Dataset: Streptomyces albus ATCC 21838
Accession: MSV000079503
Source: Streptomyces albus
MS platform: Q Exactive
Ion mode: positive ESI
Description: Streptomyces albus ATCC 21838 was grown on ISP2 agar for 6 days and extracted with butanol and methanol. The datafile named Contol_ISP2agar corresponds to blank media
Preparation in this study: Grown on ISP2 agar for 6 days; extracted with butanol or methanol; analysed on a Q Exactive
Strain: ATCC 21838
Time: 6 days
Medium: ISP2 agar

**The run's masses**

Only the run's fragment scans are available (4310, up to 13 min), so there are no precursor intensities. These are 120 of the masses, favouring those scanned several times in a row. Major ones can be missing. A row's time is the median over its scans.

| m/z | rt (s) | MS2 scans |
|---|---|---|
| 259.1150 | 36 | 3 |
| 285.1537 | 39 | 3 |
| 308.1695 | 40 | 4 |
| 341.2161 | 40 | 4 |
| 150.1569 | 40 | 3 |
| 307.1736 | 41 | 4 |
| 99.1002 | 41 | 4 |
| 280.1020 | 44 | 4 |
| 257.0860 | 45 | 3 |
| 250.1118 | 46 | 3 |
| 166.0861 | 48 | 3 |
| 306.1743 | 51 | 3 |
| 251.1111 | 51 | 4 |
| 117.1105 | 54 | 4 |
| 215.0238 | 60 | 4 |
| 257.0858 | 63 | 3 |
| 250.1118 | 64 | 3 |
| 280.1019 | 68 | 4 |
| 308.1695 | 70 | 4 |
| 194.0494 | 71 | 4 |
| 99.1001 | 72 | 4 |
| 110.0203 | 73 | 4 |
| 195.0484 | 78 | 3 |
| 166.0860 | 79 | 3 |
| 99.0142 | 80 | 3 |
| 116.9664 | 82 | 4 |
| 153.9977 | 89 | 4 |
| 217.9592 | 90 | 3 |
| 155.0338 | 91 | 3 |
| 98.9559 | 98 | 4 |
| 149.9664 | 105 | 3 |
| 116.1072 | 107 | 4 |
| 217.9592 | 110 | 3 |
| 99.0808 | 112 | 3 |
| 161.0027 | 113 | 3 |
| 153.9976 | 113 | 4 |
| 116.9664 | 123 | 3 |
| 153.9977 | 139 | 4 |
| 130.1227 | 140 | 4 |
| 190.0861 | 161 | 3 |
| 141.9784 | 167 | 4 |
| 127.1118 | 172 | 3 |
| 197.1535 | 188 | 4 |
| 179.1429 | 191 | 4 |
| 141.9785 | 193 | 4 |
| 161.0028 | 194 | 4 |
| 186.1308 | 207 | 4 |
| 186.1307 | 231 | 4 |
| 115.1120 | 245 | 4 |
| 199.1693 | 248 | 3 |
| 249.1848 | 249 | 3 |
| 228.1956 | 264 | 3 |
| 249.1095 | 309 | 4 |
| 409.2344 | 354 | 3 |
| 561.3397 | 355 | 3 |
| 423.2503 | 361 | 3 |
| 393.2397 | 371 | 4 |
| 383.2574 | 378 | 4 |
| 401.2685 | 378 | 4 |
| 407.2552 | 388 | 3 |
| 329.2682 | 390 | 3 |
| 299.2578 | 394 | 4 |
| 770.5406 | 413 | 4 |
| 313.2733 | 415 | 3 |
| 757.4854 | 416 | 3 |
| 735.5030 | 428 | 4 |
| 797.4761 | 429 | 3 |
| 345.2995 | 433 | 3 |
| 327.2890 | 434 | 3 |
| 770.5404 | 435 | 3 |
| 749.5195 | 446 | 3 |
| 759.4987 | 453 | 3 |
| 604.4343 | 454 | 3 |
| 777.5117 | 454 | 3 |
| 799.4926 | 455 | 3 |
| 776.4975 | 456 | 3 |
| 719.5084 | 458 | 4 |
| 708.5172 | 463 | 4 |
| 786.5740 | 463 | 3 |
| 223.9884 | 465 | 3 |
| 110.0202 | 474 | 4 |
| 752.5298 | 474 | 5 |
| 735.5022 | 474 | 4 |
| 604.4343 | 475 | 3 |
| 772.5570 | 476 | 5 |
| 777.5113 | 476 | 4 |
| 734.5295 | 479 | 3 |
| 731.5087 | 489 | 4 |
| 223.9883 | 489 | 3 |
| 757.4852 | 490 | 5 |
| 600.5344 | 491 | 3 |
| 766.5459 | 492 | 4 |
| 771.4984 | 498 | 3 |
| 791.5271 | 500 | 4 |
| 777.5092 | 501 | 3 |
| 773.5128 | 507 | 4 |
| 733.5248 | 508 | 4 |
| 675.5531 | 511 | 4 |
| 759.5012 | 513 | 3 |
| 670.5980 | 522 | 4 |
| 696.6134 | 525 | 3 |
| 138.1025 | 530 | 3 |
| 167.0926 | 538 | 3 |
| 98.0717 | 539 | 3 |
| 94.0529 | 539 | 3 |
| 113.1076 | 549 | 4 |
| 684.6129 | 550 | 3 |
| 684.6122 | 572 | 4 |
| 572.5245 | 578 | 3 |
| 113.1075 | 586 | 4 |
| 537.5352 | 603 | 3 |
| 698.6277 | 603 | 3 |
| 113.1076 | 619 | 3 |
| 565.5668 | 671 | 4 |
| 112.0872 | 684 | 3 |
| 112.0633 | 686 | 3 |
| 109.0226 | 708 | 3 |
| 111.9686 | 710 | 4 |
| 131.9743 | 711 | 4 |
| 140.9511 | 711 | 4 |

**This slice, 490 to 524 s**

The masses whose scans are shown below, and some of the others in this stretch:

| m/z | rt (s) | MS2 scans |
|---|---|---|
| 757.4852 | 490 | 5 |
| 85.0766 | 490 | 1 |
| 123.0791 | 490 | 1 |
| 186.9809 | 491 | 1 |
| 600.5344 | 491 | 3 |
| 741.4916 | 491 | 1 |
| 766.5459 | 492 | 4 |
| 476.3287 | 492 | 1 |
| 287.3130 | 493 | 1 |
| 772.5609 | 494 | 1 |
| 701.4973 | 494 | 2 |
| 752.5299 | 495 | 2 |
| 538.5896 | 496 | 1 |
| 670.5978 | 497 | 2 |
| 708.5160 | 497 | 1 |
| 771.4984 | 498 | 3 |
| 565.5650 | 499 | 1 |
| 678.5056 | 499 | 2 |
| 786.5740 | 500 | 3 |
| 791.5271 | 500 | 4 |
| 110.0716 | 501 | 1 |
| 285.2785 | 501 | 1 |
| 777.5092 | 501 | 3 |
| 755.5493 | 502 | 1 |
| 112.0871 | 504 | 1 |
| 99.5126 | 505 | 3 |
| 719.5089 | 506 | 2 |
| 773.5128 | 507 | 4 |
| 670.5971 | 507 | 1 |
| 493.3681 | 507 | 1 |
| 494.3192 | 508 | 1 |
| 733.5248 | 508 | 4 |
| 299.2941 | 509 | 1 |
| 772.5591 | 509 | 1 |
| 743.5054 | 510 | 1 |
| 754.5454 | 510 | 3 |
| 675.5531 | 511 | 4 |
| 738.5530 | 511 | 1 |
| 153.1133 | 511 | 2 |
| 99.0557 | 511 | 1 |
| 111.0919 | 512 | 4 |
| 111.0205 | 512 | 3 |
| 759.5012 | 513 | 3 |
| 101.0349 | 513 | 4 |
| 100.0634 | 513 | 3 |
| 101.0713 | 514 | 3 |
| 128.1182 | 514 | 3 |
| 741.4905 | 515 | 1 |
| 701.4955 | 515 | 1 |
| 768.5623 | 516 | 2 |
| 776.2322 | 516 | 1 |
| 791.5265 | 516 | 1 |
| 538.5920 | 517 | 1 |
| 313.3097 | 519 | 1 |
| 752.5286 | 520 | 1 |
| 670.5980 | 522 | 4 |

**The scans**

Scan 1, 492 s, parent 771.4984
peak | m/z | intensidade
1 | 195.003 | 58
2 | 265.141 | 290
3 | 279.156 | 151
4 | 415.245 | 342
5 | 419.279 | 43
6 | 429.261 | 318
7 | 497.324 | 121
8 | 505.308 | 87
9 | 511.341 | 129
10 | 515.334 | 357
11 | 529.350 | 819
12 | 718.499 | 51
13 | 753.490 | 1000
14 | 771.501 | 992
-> Neutral losses: H2O to 753.490. Peaks explained: 753.490 C43H70NaO9+, 529.350 C30H50NaO6+, 515.334 C29H48NaO6+. Tentatively CCC(C(=O)O)C1OC(C(C)C(O)C(C)C(=O)C(CC)C2OC3(C=CCC4(CCC(C)(C5CCC(O)(CC)C(C)O5)O4)O3)C(C)CC2C)C(C)CC1C or a related isomer (C43H72O10, [M+Na]+). Estimated probability 0.51. Likely class: Prenol lipids.
Possible structures for C43H72O10 [M+Na]+ (probability):
- CCC(C(=O)O)C1OC(C(C)C(O)C(C)C(=O)C(CC)C2OC3(C=CCC4(CCC(C)(C5CCC(O)(CC)C(C)O5)O4)O3)C(C)CC2C)C(C)CC1C (0.15)
- CCC(C(=O)O)C1CCC(C)C(C(C)C(O)C(C)C(=O)C(CC)C2OC3(C=CCC4(CCC(C)(C5CCC(CC)(CO)C(C)O5)O4)O3)C(C)CC2C)O1 (in silico) (0.03)
- CCC(C(=O)OC)C1CCC(C)C(C(C)C(O)C(C)C(=O)C(CC)C2OC3(C=CCC4(CCC(C)(C5CCC(O)(CC)C(C)O5)O4)O3)C(C)CC2C)O1 (in silico) (0.03)
- other (0.79)

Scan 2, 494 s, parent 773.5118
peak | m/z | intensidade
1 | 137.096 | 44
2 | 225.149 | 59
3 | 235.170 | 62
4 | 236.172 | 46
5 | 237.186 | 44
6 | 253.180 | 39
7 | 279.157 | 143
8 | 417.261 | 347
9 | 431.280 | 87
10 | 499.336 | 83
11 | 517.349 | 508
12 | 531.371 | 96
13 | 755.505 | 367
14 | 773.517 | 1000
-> Neutral losses: H2O to 755.505. Fragments with one fitting formula: 137.096 C9H13O+. No formula scored well. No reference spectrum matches.

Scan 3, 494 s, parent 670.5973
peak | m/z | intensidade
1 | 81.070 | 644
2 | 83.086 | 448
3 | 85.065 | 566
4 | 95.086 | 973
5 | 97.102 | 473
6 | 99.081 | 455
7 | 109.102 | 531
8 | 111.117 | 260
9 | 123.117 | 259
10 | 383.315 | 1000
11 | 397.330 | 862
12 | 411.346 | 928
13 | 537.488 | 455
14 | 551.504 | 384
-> Assigned product ions: 411.346 C25H47O4+, 383.315 C23H43O4+, 109.102 C8H13+, 95.086 C7H11+, 85.065 C5H9O+, 81.070 C6H9+. triacylglycerol; TG 37:0; C40H76O6; [M+NH4]+. Only the total of carbons and double bonds is known.

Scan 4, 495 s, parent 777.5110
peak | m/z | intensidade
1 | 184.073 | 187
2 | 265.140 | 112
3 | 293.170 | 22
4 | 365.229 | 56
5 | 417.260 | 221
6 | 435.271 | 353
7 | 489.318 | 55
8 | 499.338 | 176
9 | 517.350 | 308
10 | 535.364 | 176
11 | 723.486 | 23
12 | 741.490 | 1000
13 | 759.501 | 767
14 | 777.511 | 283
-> Fragments: 759.501 C42H72NaO10+, 517.350 C29H50NaO6+, 435.271 C23H40NaO6+, 417.260 C32H33+. C42H74NaO11+; most likely C42H74O11 as [M+Na]+. No structure assigned. Estimated probability 0.98.

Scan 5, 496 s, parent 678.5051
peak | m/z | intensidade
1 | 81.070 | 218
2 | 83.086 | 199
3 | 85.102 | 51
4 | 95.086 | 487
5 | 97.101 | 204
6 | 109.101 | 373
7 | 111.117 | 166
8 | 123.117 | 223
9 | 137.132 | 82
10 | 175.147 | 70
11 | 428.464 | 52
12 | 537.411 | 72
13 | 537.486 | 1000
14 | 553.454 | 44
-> Peaks explained: 123.117 C9H15+, 109.101 C8H13+, 95.086 C7H11+. phosphatidylethanolamine; PE 31:0; C36H72NO8P; [M+H]+.

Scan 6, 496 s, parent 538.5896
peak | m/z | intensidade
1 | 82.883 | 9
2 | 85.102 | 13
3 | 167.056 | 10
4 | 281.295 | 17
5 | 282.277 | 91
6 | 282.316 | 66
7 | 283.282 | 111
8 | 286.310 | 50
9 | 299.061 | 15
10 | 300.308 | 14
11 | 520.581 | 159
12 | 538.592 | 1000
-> Assigned ions: 520.581 C36H74N+, 286.310 C18H40NO+, 282.316 C19H40N+. C36H76NO+; most likely C36H75NO as [M+H]+. No structure assigned. Estimated probability 0.92. Likely class: Organonitrogen compounds.
Possible structures for C36H75NO [M+H]+ (probability):
- N-octadecyloctadecan-1-amine oxide, CCCCCCCCCCCCCCCCCC[NH+]([O-])CCCCCCCCCCCCCCCCCC (0.36)
- 1-(octadecylamino)octadecan-2-ol, CCCCCCCCCCCCCCCCCCNCC(O)CCCCCCCCCCCCCCCC (0.05)
- other (0.59)

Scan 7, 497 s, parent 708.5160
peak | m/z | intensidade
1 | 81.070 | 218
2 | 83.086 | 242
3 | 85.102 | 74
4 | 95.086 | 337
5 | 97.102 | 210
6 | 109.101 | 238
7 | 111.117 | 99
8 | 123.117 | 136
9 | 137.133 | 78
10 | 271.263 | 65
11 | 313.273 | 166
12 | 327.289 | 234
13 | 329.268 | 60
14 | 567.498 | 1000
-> Assigned product ions: 567.498 C35H67O5+, 109.101 C8H13+, 95.086 C7H11+, 83.086 C6H11+. Composition C37H75NO9P+; not identified further. Estimated probability 0.96. Likely class: Glycerophospholipids.

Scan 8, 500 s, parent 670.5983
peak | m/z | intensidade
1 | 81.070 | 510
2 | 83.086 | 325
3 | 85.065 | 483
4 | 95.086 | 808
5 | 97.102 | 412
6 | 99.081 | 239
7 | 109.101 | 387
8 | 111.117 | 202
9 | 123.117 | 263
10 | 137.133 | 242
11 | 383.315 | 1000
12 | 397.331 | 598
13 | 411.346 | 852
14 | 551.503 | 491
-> Fragments: 411.346 C25H47O4+, 383.315 C23H43O4+, 95.086 C7H11+. triacylglycerol; TG 37:0; C40H76O6; [M+NH4]+. Sum composition; the individual chains are not resolved.

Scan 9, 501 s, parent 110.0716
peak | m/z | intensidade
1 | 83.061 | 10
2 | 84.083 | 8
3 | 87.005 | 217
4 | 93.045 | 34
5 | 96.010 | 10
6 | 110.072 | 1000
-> Neutral losses: NH3 to 93.045. Fragment formulas: 93.045 C5H5N2+, 83.061 C4H7N2+. C5H8N3+; most likely C5H7N3 as [M+H]+. No structure assigned.

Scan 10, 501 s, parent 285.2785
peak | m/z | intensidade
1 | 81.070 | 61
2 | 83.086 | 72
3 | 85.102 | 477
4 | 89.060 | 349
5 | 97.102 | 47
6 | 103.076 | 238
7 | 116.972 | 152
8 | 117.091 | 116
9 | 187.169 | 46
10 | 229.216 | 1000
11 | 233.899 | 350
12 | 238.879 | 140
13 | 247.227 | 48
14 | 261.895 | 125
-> Fragments: 229.216 C14H29O2+, 117.091 C6H13O2+, 103.076 C5H11O2+, 85.102 C6H13+. C18H37O2+; most likely C18H36O2 as [M+H]+. No structure assigned. Estimated probability 0.97. Likely class: Fatty Acyls.

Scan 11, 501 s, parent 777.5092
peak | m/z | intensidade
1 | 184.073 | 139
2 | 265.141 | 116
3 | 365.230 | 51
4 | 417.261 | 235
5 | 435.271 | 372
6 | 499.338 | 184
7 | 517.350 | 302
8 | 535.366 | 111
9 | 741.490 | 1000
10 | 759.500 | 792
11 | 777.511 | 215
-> Peaks explained: 759.500 C42H72NaO10+, 517.350 C29H50NaO6+, 435.271 C23H40NaO6+. C42H74NaO11+; most likely C42H74O11 as [M+Na]+. No structure assigned. Estimated probability 0.98. Likely class: Prenol lipids.

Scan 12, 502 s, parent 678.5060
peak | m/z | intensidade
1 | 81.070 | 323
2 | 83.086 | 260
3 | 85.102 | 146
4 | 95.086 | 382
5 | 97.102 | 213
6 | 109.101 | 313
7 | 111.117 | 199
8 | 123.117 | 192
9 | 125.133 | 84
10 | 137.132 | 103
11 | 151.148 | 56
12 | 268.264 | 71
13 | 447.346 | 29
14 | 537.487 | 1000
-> Fragments: 537.487 C34H65O4+, 95.086 C7H11+, 81.070 C6H9+. Lipid: PE 31:0 (C36H72NO8P, [M+H]+). Sum composition; the individual chains are not resolved.

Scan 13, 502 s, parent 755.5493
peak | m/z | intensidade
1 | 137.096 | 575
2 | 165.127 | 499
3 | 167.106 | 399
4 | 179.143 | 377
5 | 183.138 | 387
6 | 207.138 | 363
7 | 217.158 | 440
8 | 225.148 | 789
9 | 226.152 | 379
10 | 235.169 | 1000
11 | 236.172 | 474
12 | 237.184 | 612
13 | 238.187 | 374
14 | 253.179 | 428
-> C42H76NO10+; most likely C42H72O10 as [M+NH4]+. No structure assigned. What was isolated is the M+1 isotope of that ion. Estimated probability 0.91.

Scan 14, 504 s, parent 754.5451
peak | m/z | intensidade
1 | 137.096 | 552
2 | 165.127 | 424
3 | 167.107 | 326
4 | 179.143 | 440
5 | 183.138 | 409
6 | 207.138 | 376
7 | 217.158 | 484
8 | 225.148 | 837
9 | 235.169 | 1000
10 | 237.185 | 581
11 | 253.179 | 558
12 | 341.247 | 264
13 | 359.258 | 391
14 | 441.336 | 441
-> Fragments: 237.185 C15H25O2+, 235.169 C15H23O2+, 225.148 C13H21O3+, 137.096 C9H13O+. C42H76NO10+; most likely C42H72O10 as [M+NH4]+. No structure assigned. Estimated probability 0.98.
Possible structures for C42H72O10 [M+NH4]+ (probability):
- CCC(C(=O)O)C1CCC(C)C(C(C)C(O)C(C)C(=O)C(CC)C2OC3(CCCC4(CCC(C)(C5CCC(O)(CC)C(C)O5)O4)O3)C(C)CC2C)O1 (0.22)
- CCC(C=O)C1CCC(C)C(C(C)C(O)C(C)C(=O)C(CC)C2OC3(CCC(O)C4(CCC(C)(C5CCC(O)(CC)C(C)O5)O4)O3)C(C)CC2C)O1 (0.10)
- CCCCCC(OC(C)O)C1(C)CCC2(CC=CC3(OC(C(CC)C(=O)C(C)C(O)C(C)C4OC(C(CC)C(=O)O)CCC4C)C(C)CC3C)O2)O1 (0.07)
- CCC(C(=O)O)C1CCC(C)C(C(C)C(O)C(C)C(=O)C(CC)C2OC3(C=CCC4(CCC(C)(CCCC(O)(CC)C(C)O)O4)O3)C(C)CC2C)O1 (0.05)
- other (0.56)

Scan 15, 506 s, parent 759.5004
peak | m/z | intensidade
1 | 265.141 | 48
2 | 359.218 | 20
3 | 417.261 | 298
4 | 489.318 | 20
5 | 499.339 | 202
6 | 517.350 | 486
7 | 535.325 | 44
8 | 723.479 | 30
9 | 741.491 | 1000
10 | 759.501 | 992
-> Comes out with scan 14, and the two masses fit one molecule, C42H72O10, as [M+NH4]+ there and [M+Na]+ here. So this ion is probably C42H72NaO10+.
Possible structures for C42H72O10 [M+Na]+ (probability):
- CCC(C(=O)O)C1CCC(C)C(C(C)C(O)C(C)C(=O)C(CC)C2OC3(CCCC4(CCC(C)(C5CCC(O)(CC)C(C)O5)O4)O3)C(C)CC2C)O1 (0.15)
- CCC(C(=O)O)C1CCC(C)C(C(C)C(O)C(C)C(=O)C(CC)C2OC3(C=CCC4(CCC(C)(CCCC(O)(CC)C(C)O)O4)O3)C(C)CC2C)O1 (0.09)
- CCCCCC(OC(C)O)C1(C)CCC2(CC=CC3(OC(C(CC)C(=O)C(C)C(O)C(C)C4OC(C(CC)C(=O)O)CCC4C)C(C)CC3C)O2)O1 (0.08)
- other (0.68)

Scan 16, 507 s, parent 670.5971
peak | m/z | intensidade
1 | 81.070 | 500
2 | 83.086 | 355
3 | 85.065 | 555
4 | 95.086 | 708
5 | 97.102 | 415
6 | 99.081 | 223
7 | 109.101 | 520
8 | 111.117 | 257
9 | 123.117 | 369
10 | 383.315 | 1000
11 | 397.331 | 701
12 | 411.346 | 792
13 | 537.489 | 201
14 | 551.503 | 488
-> Assigned ions: 411.346 C25H47O4+, 383.315 C23H43O4+, 95.086 C7H11+. triacylglycerol; TG 37:0; C40H76O6; [M+NH4]+. Only the total of carbons and double bonds is known.

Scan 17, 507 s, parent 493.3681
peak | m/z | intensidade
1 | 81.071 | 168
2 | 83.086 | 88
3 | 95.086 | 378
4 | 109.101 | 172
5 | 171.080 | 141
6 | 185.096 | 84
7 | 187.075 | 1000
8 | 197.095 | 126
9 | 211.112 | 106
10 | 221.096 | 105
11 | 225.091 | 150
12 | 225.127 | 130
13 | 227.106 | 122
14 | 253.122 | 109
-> Assigned ions: 187.075 C12H11O2+, 95.086 C7H11+. Ion formula probably C33H49O3+. Estimated probability 0.64.

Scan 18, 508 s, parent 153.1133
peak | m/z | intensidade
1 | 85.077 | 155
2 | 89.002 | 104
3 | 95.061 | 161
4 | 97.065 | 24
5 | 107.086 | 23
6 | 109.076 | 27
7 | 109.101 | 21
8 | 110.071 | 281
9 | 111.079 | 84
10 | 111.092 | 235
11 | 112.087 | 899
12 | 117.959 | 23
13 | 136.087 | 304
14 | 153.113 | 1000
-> Fragments: 136.087 C7H10N3+, 112.087 C5H10N3+, 111.092 C6H11N2+, 110.071 C5H8N3+, 95.061 C5H7N2+, 85.077 C4H9N2+. Composition C7H13N4+; not identified further. Estimated probability 1.00.

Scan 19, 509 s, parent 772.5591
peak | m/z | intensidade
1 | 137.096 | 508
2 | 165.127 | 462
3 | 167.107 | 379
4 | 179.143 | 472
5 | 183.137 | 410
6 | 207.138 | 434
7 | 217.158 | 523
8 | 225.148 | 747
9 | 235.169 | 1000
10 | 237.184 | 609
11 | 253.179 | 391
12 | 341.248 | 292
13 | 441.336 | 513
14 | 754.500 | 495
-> Peaks explained: 235.169 C15H23O2+, 217.158 C15H21O+, 207.138 C13H19O2+, 179.143 C12H19O+, 165.127 C11H17O+, 137.096 C9H13O+. C42H78NO11+; most likely C42H74O11 as [M+NH4]+. No structure assigned. Estimated probability 0.93.

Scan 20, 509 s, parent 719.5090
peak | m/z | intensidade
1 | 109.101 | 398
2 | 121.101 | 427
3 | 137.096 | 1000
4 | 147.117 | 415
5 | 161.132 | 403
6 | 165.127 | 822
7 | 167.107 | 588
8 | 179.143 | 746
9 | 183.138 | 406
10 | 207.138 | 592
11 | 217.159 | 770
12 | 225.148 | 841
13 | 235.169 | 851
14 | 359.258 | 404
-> Elutes with scan 14, and together they fit one molecule, C42H72O10, as [M+NH4]+ there and [M+H-H2O]+ here. That would make the ion C42H71O9+.

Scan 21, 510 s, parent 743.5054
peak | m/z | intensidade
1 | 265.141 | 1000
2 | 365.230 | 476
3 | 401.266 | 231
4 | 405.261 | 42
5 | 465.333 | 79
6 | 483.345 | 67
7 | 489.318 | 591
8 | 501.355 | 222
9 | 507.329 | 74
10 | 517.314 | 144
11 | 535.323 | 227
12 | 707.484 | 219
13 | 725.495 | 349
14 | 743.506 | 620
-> Neutral losses: H2O to 725.495, 2 H2O to 707.484. Tentative formulas, best first: C42H72NaO9+ 0.19. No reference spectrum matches.

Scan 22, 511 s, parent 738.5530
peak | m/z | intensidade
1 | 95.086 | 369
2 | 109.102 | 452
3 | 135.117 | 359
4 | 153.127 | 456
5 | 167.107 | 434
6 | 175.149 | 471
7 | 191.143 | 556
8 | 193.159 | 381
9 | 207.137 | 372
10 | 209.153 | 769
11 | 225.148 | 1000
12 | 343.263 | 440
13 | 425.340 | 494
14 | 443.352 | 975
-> Fragments with one fitting formula: 135.117 C10H15+, 109.102 C8H13+, 95.086 C7H11+. No formula scored well. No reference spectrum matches.

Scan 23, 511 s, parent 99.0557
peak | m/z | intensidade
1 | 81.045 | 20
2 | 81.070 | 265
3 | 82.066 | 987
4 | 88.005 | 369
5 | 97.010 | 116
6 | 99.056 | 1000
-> Composition C4H7N2O+; not identified further. Possibly formed in the source. Much of the strong signal is not assigned to this ion.

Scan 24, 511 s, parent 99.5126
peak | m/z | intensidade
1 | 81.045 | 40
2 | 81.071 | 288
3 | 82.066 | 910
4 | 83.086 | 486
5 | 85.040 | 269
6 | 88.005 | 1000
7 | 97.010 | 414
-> No formula scored well. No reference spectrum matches.

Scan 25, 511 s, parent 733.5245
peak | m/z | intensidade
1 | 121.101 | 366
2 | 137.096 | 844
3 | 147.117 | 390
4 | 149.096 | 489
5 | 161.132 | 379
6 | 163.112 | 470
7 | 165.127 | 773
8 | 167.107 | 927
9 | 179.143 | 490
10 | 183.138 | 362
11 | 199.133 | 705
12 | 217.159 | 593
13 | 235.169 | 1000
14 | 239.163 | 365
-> Tentative formulas, best first: C43H73O9+ 0.81. Top candidate: [M+H]+ of C43H72O9. Under C43H73O9+: fragments: 235.169 C15H23O2+, 167.107 C10H15O2+. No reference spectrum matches.

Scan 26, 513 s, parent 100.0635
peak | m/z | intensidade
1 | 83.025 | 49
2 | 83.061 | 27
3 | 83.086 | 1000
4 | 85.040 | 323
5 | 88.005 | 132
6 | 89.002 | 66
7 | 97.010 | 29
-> Fragments with one fitting formula: 85.040 C3H5N2O+. No formula scored well. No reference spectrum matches.

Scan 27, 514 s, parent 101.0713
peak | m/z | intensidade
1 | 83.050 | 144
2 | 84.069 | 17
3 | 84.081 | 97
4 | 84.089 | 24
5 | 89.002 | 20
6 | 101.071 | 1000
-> Ion formula probably C4H9N2O+. Possibly formed in the source.

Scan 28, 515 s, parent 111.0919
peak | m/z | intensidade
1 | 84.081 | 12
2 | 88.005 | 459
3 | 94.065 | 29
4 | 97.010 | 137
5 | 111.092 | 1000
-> Ion formula probably C6H11N2+. A better scan would help confirm this.

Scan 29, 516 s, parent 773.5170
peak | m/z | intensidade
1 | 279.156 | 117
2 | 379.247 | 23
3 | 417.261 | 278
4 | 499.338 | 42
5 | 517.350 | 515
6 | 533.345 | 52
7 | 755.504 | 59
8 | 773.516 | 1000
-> C43H74NaO10+; most likely C43H74O10 as [M+Na]+. No structure assigned. Another ion of the same compound would help confirm this. Estimated probability 0.87.

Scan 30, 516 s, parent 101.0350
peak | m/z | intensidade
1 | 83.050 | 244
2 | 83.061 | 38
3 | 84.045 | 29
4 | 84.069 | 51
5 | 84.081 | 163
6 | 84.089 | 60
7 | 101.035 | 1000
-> Ion formula probably C3H5N2O2+. This spectrum alone may not be enough to confirm it.

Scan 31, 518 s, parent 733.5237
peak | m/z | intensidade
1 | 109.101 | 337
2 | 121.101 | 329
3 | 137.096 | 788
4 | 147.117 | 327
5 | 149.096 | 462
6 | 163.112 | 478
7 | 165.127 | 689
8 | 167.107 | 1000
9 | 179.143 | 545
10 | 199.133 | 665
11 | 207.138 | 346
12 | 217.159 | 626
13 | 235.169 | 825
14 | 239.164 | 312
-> Tentative formulas, best first: C43H73O9+ 0.82. Top candidate: [M+H]+ of C43H72O9. Under C43H73O9+: fragments: 235.169 C15H23O2+, 167.107 C10H15O2+, 165.127 C11H17O+, 137.096 C9H13O+. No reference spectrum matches.

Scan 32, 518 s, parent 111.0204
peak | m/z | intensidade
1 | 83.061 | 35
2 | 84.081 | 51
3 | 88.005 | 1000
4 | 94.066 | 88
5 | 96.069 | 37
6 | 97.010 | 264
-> No formula scored well. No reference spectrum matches.

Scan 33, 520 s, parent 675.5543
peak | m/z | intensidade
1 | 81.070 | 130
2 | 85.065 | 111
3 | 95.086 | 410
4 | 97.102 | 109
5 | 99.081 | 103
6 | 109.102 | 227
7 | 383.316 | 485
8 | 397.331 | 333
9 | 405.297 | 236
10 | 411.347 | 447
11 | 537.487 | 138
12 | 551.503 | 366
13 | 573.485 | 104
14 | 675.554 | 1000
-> This mass peaks at the same time as that of scan 16, and together they fit one molecule, C40H76O6, as [M+NH4]+ there and [M+Na]+ here. That would make the ion C40H76NaO6+.

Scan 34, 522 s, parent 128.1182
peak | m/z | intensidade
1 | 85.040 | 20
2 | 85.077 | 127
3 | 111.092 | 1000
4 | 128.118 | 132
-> Peaks explained: 111.092 C6H11N2+, 85.077 C4H9N2+. C6H14N3+; most likely C6H13N3 as [M+H]+. No structure assigned. Estimated probability 0.97.

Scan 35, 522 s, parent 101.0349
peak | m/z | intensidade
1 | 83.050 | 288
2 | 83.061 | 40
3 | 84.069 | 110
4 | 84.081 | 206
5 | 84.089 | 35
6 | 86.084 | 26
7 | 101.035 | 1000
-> Ion formula probably C3H5N2O2+. This spectrum alone may not be enough to confirm it.

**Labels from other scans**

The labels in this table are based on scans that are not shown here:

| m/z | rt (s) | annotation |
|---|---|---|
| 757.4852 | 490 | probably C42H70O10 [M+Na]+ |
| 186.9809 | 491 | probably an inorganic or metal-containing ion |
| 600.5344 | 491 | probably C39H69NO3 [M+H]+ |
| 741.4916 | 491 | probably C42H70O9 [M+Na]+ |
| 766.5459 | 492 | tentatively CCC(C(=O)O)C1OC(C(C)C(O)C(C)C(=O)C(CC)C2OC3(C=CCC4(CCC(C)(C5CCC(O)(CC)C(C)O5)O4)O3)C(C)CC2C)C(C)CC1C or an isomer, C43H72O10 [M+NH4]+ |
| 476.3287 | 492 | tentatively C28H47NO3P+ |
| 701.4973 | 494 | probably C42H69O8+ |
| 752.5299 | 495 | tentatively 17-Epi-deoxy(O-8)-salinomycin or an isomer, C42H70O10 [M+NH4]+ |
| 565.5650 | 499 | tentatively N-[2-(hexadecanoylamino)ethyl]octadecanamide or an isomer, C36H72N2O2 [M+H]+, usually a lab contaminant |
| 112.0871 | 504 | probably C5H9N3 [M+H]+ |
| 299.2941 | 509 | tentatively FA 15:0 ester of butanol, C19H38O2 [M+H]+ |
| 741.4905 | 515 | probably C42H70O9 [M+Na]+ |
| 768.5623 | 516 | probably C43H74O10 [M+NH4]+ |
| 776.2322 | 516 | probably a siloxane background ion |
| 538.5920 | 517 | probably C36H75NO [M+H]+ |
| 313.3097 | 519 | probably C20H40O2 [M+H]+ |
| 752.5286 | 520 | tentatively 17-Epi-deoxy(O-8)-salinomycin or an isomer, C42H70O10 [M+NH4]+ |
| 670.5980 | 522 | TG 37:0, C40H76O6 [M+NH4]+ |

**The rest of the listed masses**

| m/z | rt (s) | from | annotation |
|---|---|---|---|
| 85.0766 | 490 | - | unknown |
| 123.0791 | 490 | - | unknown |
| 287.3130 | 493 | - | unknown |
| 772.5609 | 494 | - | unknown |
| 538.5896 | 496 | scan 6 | probably C36H75NO [M+H]+ |
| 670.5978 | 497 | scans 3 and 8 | TG 37:0, C40H76O6 [M+NH4]+ |
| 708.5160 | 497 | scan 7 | C37H75NO9P+ |
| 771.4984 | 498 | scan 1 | tentatively CCC(C(=O)O)C1OC(C(C)C(O)C(C)C(=O)C(CC)C2OC3(C=CCC4(CCC(C)(C5CCC(O)(CC)C(C)O5)O4)O3)C(C)CC2C)C(C)CC1C or an isomer, C43H72O10 [M+Na]+ |
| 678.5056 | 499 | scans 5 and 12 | PE 31:0, C36H72NO8P [M+H]+ |
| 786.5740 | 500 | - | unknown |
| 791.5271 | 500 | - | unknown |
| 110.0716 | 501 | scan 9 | probably C5H7N3 [M+H]+ |
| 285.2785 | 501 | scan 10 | probably C18H36O2 [M+H]+ |
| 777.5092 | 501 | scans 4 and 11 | probably C42H74O11 [M+Na]+ |
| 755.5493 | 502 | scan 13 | perhaps an isotope peak of C42H76NO10+ |
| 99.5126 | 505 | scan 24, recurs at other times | unknown (perhaps background, or a peak's tail) |
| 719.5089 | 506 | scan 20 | C42H71O9+ |
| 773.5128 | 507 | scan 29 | probably C43H74O10 [M+Na]+ |
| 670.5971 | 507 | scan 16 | TG 37:0, C40H76O6 [M+NH4]+ |
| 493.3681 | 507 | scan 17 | tentatively C33H49O3+ |
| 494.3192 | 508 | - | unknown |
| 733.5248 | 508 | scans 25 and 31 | unknown |
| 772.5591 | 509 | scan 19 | probably C42H74O11 [M+NH4]+ |
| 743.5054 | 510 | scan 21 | unknown |
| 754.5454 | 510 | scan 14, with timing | probably [M+NH4]+ of the molecule that gives 759.5012 (C42H72O10) |
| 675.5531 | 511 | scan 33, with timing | probably [M+Na]+ of the molecule that gives 670.5971 (TG 37:0) |
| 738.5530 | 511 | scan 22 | unknown |
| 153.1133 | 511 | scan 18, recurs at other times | C7H13N4+ (perhaps background, or a peak's tail) |
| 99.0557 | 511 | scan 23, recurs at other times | probably C4H7N2O+ (the spectrum may be mixed) (perhaps background, or a peak's tail) |
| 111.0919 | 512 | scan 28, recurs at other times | tentatively C6H11N2+ (perhaps background, or a peak's tail) |
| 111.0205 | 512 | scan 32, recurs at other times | unknown (perhaps background, or a peak's tail) |
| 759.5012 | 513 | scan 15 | probably C42H72O10 [M+Na]+ |
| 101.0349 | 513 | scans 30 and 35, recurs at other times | tentatively C3H5N2O2+ (perhaps background, or a peak's tail) |
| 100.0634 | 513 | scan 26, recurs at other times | unknown (perhaps background, or a peak's tail) |
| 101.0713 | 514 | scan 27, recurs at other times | tentatively C4H9N2O+ (perhaps background, or a peak's tail) |
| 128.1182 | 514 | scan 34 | probably C6H13N3 [M+H]+ |
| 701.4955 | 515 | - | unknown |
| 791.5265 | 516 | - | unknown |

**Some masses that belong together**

- At 507 s, 2 masses probably come from one molecule, TG 37:0 (C40H76O6): 670.5971 [M+NH4]+ and 675.5531 [M+Na]+.
- At 513 s, 2 masses probably come from one molecule, C42H72O10: 759.5012 [M+Na]+ and 754.5454 [M+NH4]+.